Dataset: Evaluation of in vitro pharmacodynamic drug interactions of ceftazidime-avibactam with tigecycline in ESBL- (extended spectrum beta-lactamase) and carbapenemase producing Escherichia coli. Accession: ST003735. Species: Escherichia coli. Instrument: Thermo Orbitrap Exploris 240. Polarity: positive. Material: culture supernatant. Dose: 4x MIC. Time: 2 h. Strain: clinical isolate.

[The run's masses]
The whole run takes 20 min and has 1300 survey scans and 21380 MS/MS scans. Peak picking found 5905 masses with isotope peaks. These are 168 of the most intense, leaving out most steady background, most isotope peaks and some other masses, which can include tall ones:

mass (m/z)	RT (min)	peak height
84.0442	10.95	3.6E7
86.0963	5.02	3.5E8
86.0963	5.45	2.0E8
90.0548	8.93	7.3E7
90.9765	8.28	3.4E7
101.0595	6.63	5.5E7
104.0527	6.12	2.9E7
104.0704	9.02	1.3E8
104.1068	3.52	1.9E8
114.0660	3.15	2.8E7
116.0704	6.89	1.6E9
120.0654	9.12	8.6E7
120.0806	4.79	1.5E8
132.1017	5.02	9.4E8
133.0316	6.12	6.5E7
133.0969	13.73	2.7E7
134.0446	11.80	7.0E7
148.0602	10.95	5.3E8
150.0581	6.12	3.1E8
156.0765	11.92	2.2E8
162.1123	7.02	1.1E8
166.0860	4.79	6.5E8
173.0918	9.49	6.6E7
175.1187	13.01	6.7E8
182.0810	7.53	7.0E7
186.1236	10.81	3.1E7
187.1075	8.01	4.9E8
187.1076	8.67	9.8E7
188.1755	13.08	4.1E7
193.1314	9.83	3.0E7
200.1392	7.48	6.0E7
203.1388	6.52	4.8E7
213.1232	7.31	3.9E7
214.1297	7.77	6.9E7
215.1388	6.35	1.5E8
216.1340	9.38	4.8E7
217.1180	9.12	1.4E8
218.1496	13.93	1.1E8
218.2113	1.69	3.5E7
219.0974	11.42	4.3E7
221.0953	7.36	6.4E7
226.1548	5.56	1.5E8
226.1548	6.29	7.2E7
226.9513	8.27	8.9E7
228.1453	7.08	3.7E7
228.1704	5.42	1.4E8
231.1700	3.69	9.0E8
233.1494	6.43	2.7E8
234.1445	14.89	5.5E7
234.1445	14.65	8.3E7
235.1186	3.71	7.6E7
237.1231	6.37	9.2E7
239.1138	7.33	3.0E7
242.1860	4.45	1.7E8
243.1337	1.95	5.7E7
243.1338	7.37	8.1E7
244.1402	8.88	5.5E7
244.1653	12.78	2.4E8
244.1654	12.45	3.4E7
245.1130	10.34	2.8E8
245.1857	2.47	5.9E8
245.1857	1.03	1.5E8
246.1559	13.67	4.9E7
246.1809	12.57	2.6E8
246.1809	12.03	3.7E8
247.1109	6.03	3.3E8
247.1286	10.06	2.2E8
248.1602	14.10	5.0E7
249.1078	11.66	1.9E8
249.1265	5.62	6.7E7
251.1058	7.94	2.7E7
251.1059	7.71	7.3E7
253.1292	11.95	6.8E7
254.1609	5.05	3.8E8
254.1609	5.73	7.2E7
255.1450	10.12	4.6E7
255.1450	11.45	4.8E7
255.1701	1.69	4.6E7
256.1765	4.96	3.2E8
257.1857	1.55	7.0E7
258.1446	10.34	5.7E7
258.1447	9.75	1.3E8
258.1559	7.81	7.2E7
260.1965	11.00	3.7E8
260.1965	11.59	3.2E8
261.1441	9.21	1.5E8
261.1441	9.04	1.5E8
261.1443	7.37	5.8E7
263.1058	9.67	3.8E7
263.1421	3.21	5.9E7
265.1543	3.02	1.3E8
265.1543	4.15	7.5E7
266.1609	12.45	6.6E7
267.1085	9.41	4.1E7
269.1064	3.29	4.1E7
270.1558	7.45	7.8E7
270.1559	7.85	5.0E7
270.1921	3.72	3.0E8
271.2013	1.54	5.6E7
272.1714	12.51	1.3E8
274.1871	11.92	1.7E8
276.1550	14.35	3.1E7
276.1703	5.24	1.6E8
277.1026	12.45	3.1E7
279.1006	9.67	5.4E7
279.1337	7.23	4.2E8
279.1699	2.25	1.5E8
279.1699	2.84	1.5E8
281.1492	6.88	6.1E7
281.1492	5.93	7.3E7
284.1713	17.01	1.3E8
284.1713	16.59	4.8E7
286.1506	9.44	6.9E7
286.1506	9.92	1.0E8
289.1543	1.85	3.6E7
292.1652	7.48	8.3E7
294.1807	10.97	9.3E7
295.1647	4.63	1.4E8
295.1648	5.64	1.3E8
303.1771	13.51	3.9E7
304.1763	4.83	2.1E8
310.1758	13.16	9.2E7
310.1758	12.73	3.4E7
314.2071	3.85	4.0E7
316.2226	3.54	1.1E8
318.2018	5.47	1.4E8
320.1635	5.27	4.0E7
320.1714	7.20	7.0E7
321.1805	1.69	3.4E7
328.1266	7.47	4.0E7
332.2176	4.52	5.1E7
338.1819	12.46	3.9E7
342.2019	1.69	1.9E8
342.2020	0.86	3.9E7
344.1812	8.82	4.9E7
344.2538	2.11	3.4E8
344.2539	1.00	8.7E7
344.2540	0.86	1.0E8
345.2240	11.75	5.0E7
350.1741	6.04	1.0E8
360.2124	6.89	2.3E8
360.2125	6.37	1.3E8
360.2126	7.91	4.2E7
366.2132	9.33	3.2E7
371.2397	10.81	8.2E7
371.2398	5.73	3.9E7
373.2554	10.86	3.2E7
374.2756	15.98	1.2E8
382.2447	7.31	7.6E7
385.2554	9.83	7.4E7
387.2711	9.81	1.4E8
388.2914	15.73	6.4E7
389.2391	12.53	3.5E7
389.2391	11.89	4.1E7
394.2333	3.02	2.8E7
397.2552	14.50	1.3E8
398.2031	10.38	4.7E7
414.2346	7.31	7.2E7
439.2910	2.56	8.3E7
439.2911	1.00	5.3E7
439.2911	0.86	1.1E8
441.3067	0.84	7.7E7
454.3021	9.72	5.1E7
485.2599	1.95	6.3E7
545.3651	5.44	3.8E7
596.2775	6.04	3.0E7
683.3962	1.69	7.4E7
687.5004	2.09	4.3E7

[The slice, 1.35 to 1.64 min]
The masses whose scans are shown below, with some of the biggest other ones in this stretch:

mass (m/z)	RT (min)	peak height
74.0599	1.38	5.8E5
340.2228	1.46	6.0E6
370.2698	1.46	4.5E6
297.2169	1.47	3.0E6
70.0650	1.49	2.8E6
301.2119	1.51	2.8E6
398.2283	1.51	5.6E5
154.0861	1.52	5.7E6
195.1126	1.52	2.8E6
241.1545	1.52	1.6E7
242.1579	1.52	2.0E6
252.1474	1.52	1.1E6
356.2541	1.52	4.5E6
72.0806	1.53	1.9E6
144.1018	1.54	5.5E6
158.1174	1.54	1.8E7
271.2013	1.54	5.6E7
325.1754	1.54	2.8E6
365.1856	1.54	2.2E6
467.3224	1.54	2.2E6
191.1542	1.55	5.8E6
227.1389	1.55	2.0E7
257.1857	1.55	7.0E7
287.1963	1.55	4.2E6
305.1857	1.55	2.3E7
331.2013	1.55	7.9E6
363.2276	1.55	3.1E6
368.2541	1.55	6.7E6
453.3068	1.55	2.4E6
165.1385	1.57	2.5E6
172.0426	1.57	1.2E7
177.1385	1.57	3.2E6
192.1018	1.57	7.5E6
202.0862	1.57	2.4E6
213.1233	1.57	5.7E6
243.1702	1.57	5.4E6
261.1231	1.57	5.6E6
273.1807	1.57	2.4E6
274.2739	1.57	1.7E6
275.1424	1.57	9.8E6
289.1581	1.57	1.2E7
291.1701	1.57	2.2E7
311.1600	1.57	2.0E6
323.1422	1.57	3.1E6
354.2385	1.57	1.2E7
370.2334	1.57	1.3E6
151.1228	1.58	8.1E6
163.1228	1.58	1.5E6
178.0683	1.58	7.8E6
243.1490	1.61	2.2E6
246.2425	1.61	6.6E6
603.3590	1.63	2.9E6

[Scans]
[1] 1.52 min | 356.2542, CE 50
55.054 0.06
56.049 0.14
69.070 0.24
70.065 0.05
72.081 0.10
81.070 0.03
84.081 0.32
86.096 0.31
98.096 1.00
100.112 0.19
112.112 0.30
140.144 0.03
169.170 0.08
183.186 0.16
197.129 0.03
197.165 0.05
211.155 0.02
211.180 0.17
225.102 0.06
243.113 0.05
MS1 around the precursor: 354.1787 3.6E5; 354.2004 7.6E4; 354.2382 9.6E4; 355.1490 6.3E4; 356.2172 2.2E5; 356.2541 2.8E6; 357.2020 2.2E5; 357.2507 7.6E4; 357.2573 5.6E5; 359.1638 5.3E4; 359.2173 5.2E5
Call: C18H34N3O4+; most likely C18H33N3O4 as [M+H]+. No structure assigned. (p = 0.87). Likely class: Carboxylic acids and derivatives.
Fragment ions:
- 211.180 = C12H23N2O+
- 197.165 = C11H21N2O+
- 183.186 = C11H23N2+
- 169.170 = C10H21N2+
- 112.112 = C7H14N+
- 100.112 = C6H14N+
- 98.096 = C6H12N+
- 86.096 = C5H12N+
- 84.081 = C5H10N+
- 72.081 = C4H10N+
- 70.065 = C4H8N+
- 69.070 = C5H9+
- 56.049 = C3H6N+
- 55.054 = C4H7+

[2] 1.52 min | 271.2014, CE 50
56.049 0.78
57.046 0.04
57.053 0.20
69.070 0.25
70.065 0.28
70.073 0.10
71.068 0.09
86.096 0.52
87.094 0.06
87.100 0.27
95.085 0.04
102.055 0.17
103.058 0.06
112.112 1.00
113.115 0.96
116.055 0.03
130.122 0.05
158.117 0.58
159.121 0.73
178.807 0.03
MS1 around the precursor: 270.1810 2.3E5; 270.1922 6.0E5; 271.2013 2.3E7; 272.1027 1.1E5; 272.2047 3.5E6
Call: Ion formula probably C14H27N2O3+. (p = 0.77). Likely class: Carboxylic acids and derivatives.
Fragment ions:
- 158.117 = C8H16NO2+
- 130.122 = C7H16NO+
- 112.112 = C7H14N+
- 102.055 = C4H8NO2+
- 86.096 = C5H12N+
- 70.065 = C4H8N+
- 69.070 = C5H9+
- 56.049 = C3H6N+

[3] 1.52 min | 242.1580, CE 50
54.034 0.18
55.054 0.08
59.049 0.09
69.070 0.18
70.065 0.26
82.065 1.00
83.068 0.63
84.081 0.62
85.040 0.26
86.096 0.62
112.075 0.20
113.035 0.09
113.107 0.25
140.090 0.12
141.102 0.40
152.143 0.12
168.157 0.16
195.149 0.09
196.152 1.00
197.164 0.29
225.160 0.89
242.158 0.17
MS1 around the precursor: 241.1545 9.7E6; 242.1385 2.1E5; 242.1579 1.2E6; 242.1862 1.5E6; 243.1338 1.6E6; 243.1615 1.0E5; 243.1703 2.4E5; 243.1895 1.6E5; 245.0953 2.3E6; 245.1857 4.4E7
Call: Ion formula probably C12H21N2O3+. The selected precursor is its M+1 isotope peak. (p = 0.83) The spectrum may be mixed.

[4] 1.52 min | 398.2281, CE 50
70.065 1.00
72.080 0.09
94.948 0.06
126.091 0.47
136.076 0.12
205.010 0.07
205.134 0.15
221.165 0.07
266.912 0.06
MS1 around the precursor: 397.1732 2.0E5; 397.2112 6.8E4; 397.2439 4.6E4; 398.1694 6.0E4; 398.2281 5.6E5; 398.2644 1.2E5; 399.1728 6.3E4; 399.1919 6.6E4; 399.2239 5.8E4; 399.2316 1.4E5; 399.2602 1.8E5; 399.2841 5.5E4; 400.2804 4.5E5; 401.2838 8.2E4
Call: Ion formula probably C19H32N3O6+. (p = 0.61).
Fragment ions:
- 221.165 = C13H21N2O+
- 205.134 = C12H17N2O+
- 136.076 = C8H10NO+
- 126.091 = C7H12NO+
- 72.080 = C4H10N+
- 70.065 = C4H8N+
Candidates for C19H31N3O6 [M+H]+, with the chance of each:
- CCCNC(=O)C1OC1C(=O)NC(C(=O)N1CCCC1C(=O)OC)C(C)CC (0.10)
- other (0.90)

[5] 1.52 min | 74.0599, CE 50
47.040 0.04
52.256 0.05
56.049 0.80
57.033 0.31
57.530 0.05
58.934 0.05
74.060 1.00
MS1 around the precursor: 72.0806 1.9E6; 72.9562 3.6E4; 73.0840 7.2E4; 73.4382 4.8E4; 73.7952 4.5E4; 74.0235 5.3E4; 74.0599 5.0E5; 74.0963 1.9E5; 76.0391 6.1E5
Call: C3H8NO+; most likely C3H7NO as [M+H]+. No structure assigned. (p = 0.83).
Fragment ions:
- 74.060 = C3H8NO+ precursor
- 57.033 = C3H5O+ loss of NH3
- 56.049 = C3H6N+ loss of H2O
Candidates for C3H7NO [M+H]+, with the chance of each:
- Propanamide, CCC(N)=O (0.35)
- Aminoacetone, CC(=O)CN (0.14)
- N-Methylacetamide, CNC(C)=O (0.11)
- other (0.40)

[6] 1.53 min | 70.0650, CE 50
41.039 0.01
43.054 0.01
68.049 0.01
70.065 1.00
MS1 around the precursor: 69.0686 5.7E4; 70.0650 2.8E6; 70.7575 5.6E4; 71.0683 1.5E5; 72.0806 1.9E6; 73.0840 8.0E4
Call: Composition C4H8N+; not identified further. (p = 0.99).
Fragment ions:
- 70.065 = C4H8N+ precursor
- 43.054 = C3H7+ loss of HCN
- 41.039 = C3H5+ loss of CH3N

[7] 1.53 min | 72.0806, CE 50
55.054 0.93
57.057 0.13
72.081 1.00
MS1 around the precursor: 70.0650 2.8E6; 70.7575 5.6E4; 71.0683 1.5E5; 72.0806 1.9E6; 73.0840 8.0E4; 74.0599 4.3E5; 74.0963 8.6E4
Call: Composition C4H10N+; not identified further. Possibly formed in the source. (p = 1.00).
Fragment ions:
- 72.081 = C4H10N+ precursor
- 55.054 = C4H7+ loss of NH3

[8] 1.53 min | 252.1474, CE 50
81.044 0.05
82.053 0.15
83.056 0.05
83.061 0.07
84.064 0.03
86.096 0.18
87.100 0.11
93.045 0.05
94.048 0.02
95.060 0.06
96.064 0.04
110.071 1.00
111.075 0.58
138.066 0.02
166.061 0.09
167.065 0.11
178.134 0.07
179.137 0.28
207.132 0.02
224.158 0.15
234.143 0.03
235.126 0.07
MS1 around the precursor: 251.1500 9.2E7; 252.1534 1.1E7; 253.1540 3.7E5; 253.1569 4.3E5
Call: Low-mass fragments fit 110.071 C5H8N3+, 95.060 C5H7N2+, 86.096 C5H12N+. Formula: undetermined. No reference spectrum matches. The spectrum may be mixed.

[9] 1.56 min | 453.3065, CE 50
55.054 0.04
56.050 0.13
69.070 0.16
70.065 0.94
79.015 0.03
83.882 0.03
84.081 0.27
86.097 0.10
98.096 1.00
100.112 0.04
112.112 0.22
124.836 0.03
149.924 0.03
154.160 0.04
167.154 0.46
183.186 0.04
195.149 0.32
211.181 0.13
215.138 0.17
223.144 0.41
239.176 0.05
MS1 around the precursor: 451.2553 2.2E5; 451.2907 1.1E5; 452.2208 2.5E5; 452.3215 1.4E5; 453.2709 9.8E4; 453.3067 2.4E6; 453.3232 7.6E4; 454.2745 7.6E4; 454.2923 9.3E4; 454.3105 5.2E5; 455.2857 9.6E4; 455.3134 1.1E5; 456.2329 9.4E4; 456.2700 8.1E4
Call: Ion formula probably C23H41N4O5+. (p = 0.69).
Fragment ions:
- 239.176 = C13H23N2O2+
- 223.144 = C12H19N2O2+
- 215.138 = C10H19N2O3+
- 211.181 = C12H23N2O+
- 195.149 = C11H19N2O+
- 167.154 = C10H19N2+
- 112.112 = C7H14N+
- 100.112 = C6H14N+
- 98.096 = C6H12N+
- 86.097 = C5H12N+
- 84.081 = C5H10N+
- 70.065 = C4H8N+
- 69.070 = C5H9+
- 56.050 = C3H6N+
- 55.054 = C4H7+

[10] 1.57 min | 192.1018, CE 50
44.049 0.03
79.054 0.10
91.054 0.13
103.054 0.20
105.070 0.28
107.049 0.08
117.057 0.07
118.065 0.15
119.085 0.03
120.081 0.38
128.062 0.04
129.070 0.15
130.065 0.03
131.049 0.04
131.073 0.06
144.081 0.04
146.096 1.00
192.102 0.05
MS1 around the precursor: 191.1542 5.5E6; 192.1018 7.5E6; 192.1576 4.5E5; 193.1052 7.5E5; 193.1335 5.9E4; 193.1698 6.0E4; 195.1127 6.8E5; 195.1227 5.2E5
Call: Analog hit: 2-Hydroxy-N-phenylpropanamide | CC(O)C(=O)Nc1ccccc1 | [M+H]+ | delta +26.0157 | +C2H2. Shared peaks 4, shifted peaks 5. Formula C11H13NO2, [M+H]+. Probably C2H2 more (two carbons and a double bond); the site is not known. The link is tentative.
Fragment ions:
- 192.102 = C11H14NO2+ precursor
- 146.096 = C10H12N+ loss of CH2O2
- 144.081 = C10H10N+ loss of CH4O2
- 129.070 = C10H9+ loss of CH5NO2
- 120.081 = C8H10N+ loss of C3H4O2
- 119.085 = C9H11+ loss of C2H3NO2
- 118.065 = C8H8N+ loss of C3H6O2
- 105.070 = C8H9+ loss of C3H5NO2
- 103.054 = C8H7+ loss of C3H7NO2
- 91.054 = C7H7+
- 79.054 = C6H7+

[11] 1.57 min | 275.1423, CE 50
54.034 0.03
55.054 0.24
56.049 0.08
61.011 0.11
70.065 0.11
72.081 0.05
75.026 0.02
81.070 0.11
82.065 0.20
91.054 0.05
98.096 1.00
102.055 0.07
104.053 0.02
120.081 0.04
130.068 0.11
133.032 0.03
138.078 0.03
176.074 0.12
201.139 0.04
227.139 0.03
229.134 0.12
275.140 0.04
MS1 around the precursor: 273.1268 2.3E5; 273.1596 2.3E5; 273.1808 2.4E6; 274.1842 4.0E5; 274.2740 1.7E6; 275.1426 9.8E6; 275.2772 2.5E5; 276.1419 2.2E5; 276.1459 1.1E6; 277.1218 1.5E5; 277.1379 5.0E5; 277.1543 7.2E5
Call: Level 3: related to the [M+H]+ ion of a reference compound, CSCCC(NC(=O)C(N)C(C)C)C(=O)O, with +C2H2 (+26.0157 Da). 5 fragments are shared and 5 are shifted. Formula C12H22N2O3S, [M+H]+. The formula is firmer than the structure.
Fragment ions:
- 275.140 = C12H23N2O3S+ precursor
- 227.139 = C11H19N2O3+ loss of CH4S
- 176.074 = C7H14NO2S+ loss of C5H9NO
- 133.032 = C5H9O2S+
- 130.068 = C6H12NS+
- 104.053 = C4H10NS+
- 102.055 = C4H8NO2+
- 98.096 = C6H12N+
- 82.065 = C5H8N+
- 81.070 = C6H9+
- 72.081 = C4H10N+
- 70.065 = C4H8N+
- 56.049 = C3H6N+
- 55.054 = C4H7+

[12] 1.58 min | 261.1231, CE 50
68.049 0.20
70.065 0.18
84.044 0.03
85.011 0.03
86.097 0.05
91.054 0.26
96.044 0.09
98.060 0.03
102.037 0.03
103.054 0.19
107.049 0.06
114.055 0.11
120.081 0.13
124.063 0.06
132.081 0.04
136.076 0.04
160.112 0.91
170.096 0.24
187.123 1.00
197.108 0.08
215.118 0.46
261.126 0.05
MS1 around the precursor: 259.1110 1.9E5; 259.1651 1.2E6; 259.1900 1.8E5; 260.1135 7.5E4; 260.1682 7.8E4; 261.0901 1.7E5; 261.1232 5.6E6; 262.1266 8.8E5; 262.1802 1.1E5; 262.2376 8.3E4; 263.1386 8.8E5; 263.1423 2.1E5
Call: Composition C14H17N2O3+; not identified further. (p = 1.00). Likely class: Carboxylic acids and derivatives.
Fragment ions:
- 261.126 = C14H17N2O3+ precursor
- 215.118 = C13H15N2O+ loss of CH2O2
- 197.108 = C13H13N2+ loss of CH2O2 + H2O
- 187.123 = C12H15N2+ loss of C2H2O3
- 170.096 = C12H12N+ loss of C2H5NO3
- 160.112 = C11H14N+
- 136.076 = C8H10NO+
- 132.081 = C9H10N+
- 120.081 = C8H10N+
- 114.055 = C5H8NO2+
- 107.049 = C7H7O+
- 103.054 = C8H7+
- 96.044 = C5H6NO+
- 91.054 = C7H7+
- 86.097 = C5H12N+
- 70.065 = C4H8N+
- 68.049 = C4H6N+
Candidates for C14H16N2O3 [M+H]+, with the chance of each:
- cyclo(-L-Phe-D-6-Hyp), O=C1C(Cc2ccccc2)N=C(O)C2(O)CCCN12 (0.14)
- cyclo(Phe-4-Hyp), O=C1C(Cc2ccccc2)N=C(O)C2CC(O)CN12 (0.06)
- 3S-hydroxylcyclo(S-Pro-S-Phe), O=C1NC(Cc2ccccc2)C(=O)N2C(O)CCC12 (0.06)
- other (0.74)

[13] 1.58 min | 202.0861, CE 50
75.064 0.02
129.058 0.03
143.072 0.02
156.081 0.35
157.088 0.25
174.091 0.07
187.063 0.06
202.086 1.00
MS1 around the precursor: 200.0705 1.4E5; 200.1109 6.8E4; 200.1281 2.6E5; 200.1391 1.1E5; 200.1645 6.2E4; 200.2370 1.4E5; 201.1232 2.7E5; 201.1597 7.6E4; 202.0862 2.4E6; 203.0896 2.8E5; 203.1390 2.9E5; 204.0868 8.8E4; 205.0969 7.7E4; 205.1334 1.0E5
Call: C12H12NO2+; most likely C12H11NO2 as [M+H]+. No structure assigned. (p = 0.99).
Fragment ions:
- 202.086 = C12H12NO2+ precursor
- 187.063 = C11H9NO2+•
- 174.091 = C11H12NO+ loss of CO
- 157.088 = C11H11N+•
- 156.081 = C11H10N+ loss of CH2O2
Candidates for C12H11NO2 [M+H]+, with the chance of each:
- 2-quinolin-6-ylpropanoic acid, CC(C(=O)O)c1ccc2ncccc2c1 (0.15)
- other (0.85)

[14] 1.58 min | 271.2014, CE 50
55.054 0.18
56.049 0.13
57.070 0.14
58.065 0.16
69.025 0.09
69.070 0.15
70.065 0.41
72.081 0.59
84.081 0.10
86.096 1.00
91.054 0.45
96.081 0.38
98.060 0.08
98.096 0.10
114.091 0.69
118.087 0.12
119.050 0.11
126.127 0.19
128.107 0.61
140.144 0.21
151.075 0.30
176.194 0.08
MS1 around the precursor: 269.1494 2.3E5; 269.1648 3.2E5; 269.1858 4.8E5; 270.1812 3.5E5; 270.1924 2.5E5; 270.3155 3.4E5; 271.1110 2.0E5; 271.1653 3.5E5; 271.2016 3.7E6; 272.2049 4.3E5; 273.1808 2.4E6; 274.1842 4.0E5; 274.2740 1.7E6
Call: C14H27N2O3+; most likely C14H26N2O3 as [M+H]+. No structure assigned. (p = 0.79). Likely class: Carboxylic acids and derivatives. This scan alone may not settle the call.
Fragment ions:
- 140.144 = C9H18N+
- 128.107 = C7H14NO+
- 126.127 = C8H16N+
- 119.050 = C8H7O+
- 118.087 = C5H12NO2+
- 114.091 = C6H12NO+
- 98.096 = C6H12N+
- 98.060 = C5H8NO+
- 96.081 = C6H10N+
- 91.054 = C7H7+
- 86.096 = C5H12N+
- 84.081 = C5H10N+
- 72.081 = C4H10N+
- 70.065 = C4H8N+
- 69.070 = C5H9+
- 58.065 = C3H8N+
- 57.070 = C4H9+
- 56.049 = C3H6N+
- 55.054 = C4H7+

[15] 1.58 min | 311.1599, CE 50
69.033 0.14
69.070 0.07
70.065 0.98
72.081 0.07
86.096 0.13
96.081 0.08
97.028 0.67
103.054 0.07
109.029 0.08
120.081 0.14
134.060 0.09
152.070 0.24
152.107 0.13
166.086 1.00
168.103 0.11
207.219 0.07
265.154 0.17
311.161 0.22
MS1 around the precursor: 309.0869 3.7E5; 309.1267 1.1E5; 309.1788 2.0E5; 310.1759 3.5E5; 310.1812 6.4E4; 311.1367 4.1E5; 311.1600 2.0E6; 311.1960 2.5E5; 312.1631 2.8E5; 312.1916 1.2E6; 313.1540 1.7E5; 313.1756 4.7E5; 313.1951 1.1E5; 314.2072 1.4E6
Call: C15H23N2O5+; most likely C15H22N2O5 as [M+H]+. No structure assigned. (p = 0.86).
Fragment ions:
- 311.161 = C15H23N2O5+ precursor
- 265.154 = C14H21N2O3+ loss of CH2O2
- 168.103 = C9H14NO2+
- 166.086 = C9H12NO2+
- 152.107 = C9H14NO+
- 152.070 = C8H10NO2+
- 134.060 = C8H8NO+
- 120.081 = C8H10N+
- 109.029 = C6H5O2+
- 103.054 = C8H7+
- 97.028 = C5H5O2+
- 96.081 = C6H10N+
- 86.096 = C5H12N+
- 72.081 = C4H10N+
- 70.065 = C4H8N+
- 69.070 = C5H9+
- 69.033 = C4H5O+

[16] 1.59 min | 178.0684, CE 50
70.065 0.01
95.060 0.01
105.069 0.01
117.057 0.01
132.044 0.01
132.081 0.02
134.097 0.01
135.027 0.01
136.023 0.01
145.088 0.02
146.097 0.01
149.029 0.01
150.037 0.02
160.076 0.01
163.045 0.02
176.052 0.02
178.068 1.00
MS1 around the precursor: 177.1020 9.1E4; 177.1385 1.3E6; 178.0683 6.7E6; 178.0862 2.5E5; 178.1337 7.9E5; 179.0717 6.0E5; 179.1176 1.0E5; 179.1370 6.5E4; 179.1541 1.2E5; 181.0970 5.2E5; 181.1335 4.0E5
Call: Composition C10H12NS+; not identified further. (p = 0.98).
Fragment ions:
- 178.068 = C10H12NS+ precursor
- 163.045 = C9H9NS+•
- 150.037 = C8H8NS+ loss of C2H4
- 149.029 = C8H7NS+•
- 146.097 = C10H12N+ loss of S
- 145.088 = C10H11N+•
- 135.027 = C8H7S+ loss of C2H5N
- 134.097 = C9H12N+ loss of CS
- 132.081 = C9H10N+ loss of CH2S
- 117.057 = C8H7N+•
- 105.069 = C8H9+ loss of C2H3NS
- 70.065 = C4H8N+

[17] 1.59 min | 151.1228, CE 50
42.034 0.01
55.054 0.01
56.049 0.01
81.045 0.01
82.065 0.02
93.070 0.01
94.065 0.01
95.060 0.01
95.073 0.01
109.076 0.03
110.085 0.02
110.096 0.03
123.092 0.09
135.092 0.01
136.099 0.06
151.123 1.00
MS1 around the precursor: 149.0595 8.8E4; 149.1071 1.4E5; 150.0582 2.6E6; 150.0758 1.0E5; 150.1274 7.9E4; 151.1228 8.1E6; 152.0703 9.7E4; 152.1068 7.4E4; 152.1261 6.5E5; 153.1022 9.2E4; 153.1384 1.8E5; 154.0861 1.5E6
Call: Composition C9H15N2+; not identified further. (p = 0.99).
Fragment ions:
- 151.123 = C9H15N2+ precursor
- 136.099 = C8H12N2+•
- 135.092 = C8H11N2+ loss of CH4
- 123.092 = C7H11N2+ loss of C2H4
- 110.096 = C7H12N+ loss of C2H3N
- 109.076 = C6H9N2+ loss of C3H6
- 95.060 = C5H7N2+ loss of C4H8
- 94.065 = C6H8N+ loss of C3H7N
- 93.070 = C7H9+ loss of C2H6N2
- 82.065 = C5H8N+ loss of C4H7N
- 81.045 = C4H5N2+ loss of C5H10
- 56.049 = C3H6N+ loss of C6H9N
- 55.054 = C4H7+ loss of C5H8N2
- 42.034 = C2H4N+

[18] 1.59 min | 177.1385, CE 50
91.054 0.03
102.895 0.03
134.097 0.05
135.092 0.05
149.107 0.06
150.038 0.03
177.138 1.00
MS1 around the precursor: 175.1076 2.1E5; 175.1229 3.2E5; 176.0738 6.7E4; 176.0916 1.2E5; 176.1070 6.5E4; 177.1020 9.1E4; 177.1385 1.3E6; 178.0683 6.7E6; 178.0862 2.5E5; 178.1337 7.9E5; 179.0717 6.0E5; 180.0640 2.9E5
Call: C11H17N2+; most likely C11H16N2 as [M+H]+. No structure assigned. (p = 0.82).
Fragment ions:
- 177.138 = C11H17N2+ precursor
- 149.107 = C9H13N2+ loss of C2H4
- 135.092 = C8H11N2+ loss of C3H6
- 134.097 = C9H12N+ loss of C2H5N
- 91.054 = C7H7+ loss of C4H10N2

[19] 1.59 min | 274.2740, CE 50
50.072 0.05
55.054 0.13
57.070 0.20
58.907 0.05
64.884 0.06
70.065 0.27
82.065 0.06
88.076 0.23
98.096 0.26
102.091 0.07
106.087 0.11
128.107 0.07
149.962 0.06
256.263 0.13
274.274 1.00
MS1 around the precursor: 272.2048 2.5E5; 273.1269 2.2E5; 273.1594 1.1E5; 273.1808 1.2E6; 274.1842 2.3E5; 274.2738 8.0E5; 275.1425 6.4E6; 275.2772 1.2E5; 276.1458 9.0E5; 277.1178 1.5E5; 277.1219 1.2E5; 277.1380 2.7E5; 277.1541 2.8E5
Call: Composition C16H36NO2+; not identified further. (p = 1.00). Likely class: Fatty Acyls.
Fragment ions:
- 274.274 = C16H36NO2+ precursor
- 256.263 = C16H34NO+ loss of H2O
- 57.070 = C4H9+
- 55.054 = C4H7+

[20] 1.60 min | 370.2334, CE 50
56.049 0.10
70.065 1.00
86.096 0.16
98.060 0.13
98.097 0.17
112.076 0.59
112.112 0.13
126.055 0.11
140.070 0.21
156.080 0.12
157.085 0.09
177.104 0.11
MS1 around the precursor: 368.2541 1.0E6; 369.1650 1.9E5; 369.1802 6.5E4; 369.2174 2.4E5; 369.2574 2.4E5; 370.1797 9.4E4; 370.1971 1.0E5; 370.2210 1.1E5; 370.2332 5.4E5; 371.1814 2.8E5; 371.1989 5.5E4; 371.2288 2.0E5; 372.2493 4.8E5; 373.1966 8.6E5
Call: C18H32N3O5+; most likely C18H31N3O5 as [M+H]+. No structure assigned. (p = 0.82).
Fragment ions:
- 157.085 = C8H13O3+
- 156.080 = C11H10N+
- 140.070 = C7H10NO2+
- 126.055 = C6H8NO2+
- 112.112 = C7H14N+
- 112.076 = C6H10NO+
- 98.097 = C6H12N+
- 98.060 = C5H8NO+
- 86.096 = C5H12N+
- 70.065 = C4H8N+
- 56.049 = C3H6N+

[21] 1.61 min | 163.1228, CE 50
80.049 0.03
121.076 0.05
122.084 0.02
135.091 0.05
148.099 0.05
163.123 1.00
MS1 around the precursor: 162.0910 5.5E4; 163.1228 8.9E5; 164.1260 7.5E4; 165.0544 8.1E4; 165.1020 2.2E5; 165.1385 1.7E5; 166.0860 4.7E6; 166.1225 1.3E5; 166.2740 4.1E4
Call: Composition C10H15N2+; not identified further. (p = 1.00).
Fragment ions:
- 163.123 = C10H15N2+ precursor
- 148.099 = C9H12N2+•
- 135.091 = C8H11N2+ loss of C2H4
- 122.084 = C7H10N2+•
- 121.076 = C7H9N2+ loss of C3H6
- 80.049 = C5H6N+ loss of C5H9N

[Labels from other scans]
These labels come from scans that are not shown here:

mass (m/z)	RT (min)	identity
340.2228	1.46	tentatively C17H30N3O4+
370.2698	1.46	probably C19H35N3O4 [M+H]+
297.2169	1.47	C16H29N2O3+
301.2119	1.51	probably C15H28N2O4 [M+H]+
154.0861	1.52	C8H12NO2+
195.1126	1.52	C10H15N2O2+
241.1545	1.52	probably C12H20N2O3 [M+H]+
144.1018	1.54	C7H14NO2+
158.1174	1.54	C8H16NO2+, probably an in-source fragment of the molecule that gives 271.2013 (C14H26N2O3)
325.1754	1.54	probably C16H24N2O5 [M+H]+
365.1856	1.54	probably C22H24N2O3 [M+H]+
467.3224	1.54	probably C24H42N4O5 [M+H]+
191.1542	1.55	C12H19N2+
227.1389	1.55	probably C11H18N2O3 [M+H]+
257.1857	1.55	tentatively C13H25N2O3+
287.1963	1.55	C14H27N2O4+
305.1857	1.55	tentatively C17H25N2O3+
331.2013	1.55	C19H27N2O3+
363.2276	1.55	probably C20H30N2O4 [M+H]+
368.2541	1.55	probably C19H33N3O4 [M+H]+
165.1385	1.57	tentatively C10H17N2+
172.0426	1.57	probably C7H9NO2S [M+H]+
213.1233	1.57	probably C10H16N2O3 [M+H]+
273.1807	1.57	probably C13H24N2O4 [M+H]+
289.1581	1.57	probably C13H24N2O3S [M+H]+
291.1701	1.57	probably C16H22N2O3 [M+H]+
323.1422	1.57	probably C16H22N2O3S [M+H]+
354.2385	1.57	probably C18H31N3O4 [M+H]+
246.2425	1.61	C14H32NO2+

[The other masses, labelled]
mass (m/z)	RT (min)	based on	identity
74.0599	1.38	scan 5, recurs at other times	probably C3H7NO [M+H]+ (perhaps background, or a peak's tail)
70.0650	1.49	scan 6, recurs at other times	C4H8N+ (perhaps background, or a peak's tail)
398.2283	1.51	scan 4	tentatively C19H32N3O6+
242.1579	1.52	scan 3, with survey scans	probably an isotope peak of 241.1545
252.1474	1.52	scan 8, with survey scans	probably an isotope peak of 251.1500
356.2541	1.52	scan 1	probably C18H33N3O4 [M+H]+
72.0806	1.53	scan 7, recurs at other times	C4H10N+ (perhaps background, or a peak's tail)
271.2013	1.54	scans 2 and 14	probably C14H26N2O3 [M+H]+
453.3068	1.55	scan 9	tentatively C23H41N4O5+
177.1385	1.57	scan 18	probably C11H16N2 [M+H]+
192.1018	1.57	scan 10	probably C11H13NO2 [M+H]+
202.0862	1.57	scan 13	probably C12H11NO2 [M+H]+
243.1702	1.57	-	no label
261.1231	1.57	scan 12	C14H17N2O3+
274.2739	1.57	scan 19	C16H36NO2+
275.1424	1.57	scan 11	probably C12H22N2O3S [M+H]+
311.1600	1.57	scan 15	probably C15H22N2O5 [M+H]+
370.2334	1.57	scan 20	probably C18H31N3O5 [M+H]+
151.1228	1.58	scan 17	C9H15N2+
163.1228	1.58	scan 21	C10H15N2+
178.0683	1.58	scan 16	C10H12NS+
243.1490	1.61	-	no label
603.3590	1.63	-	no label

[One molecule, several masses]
- At 1.54 min, 2 masses probably come from one molecule, C14H26N2O3: 271.2013 [M+H]+ and 158.1174 fragment.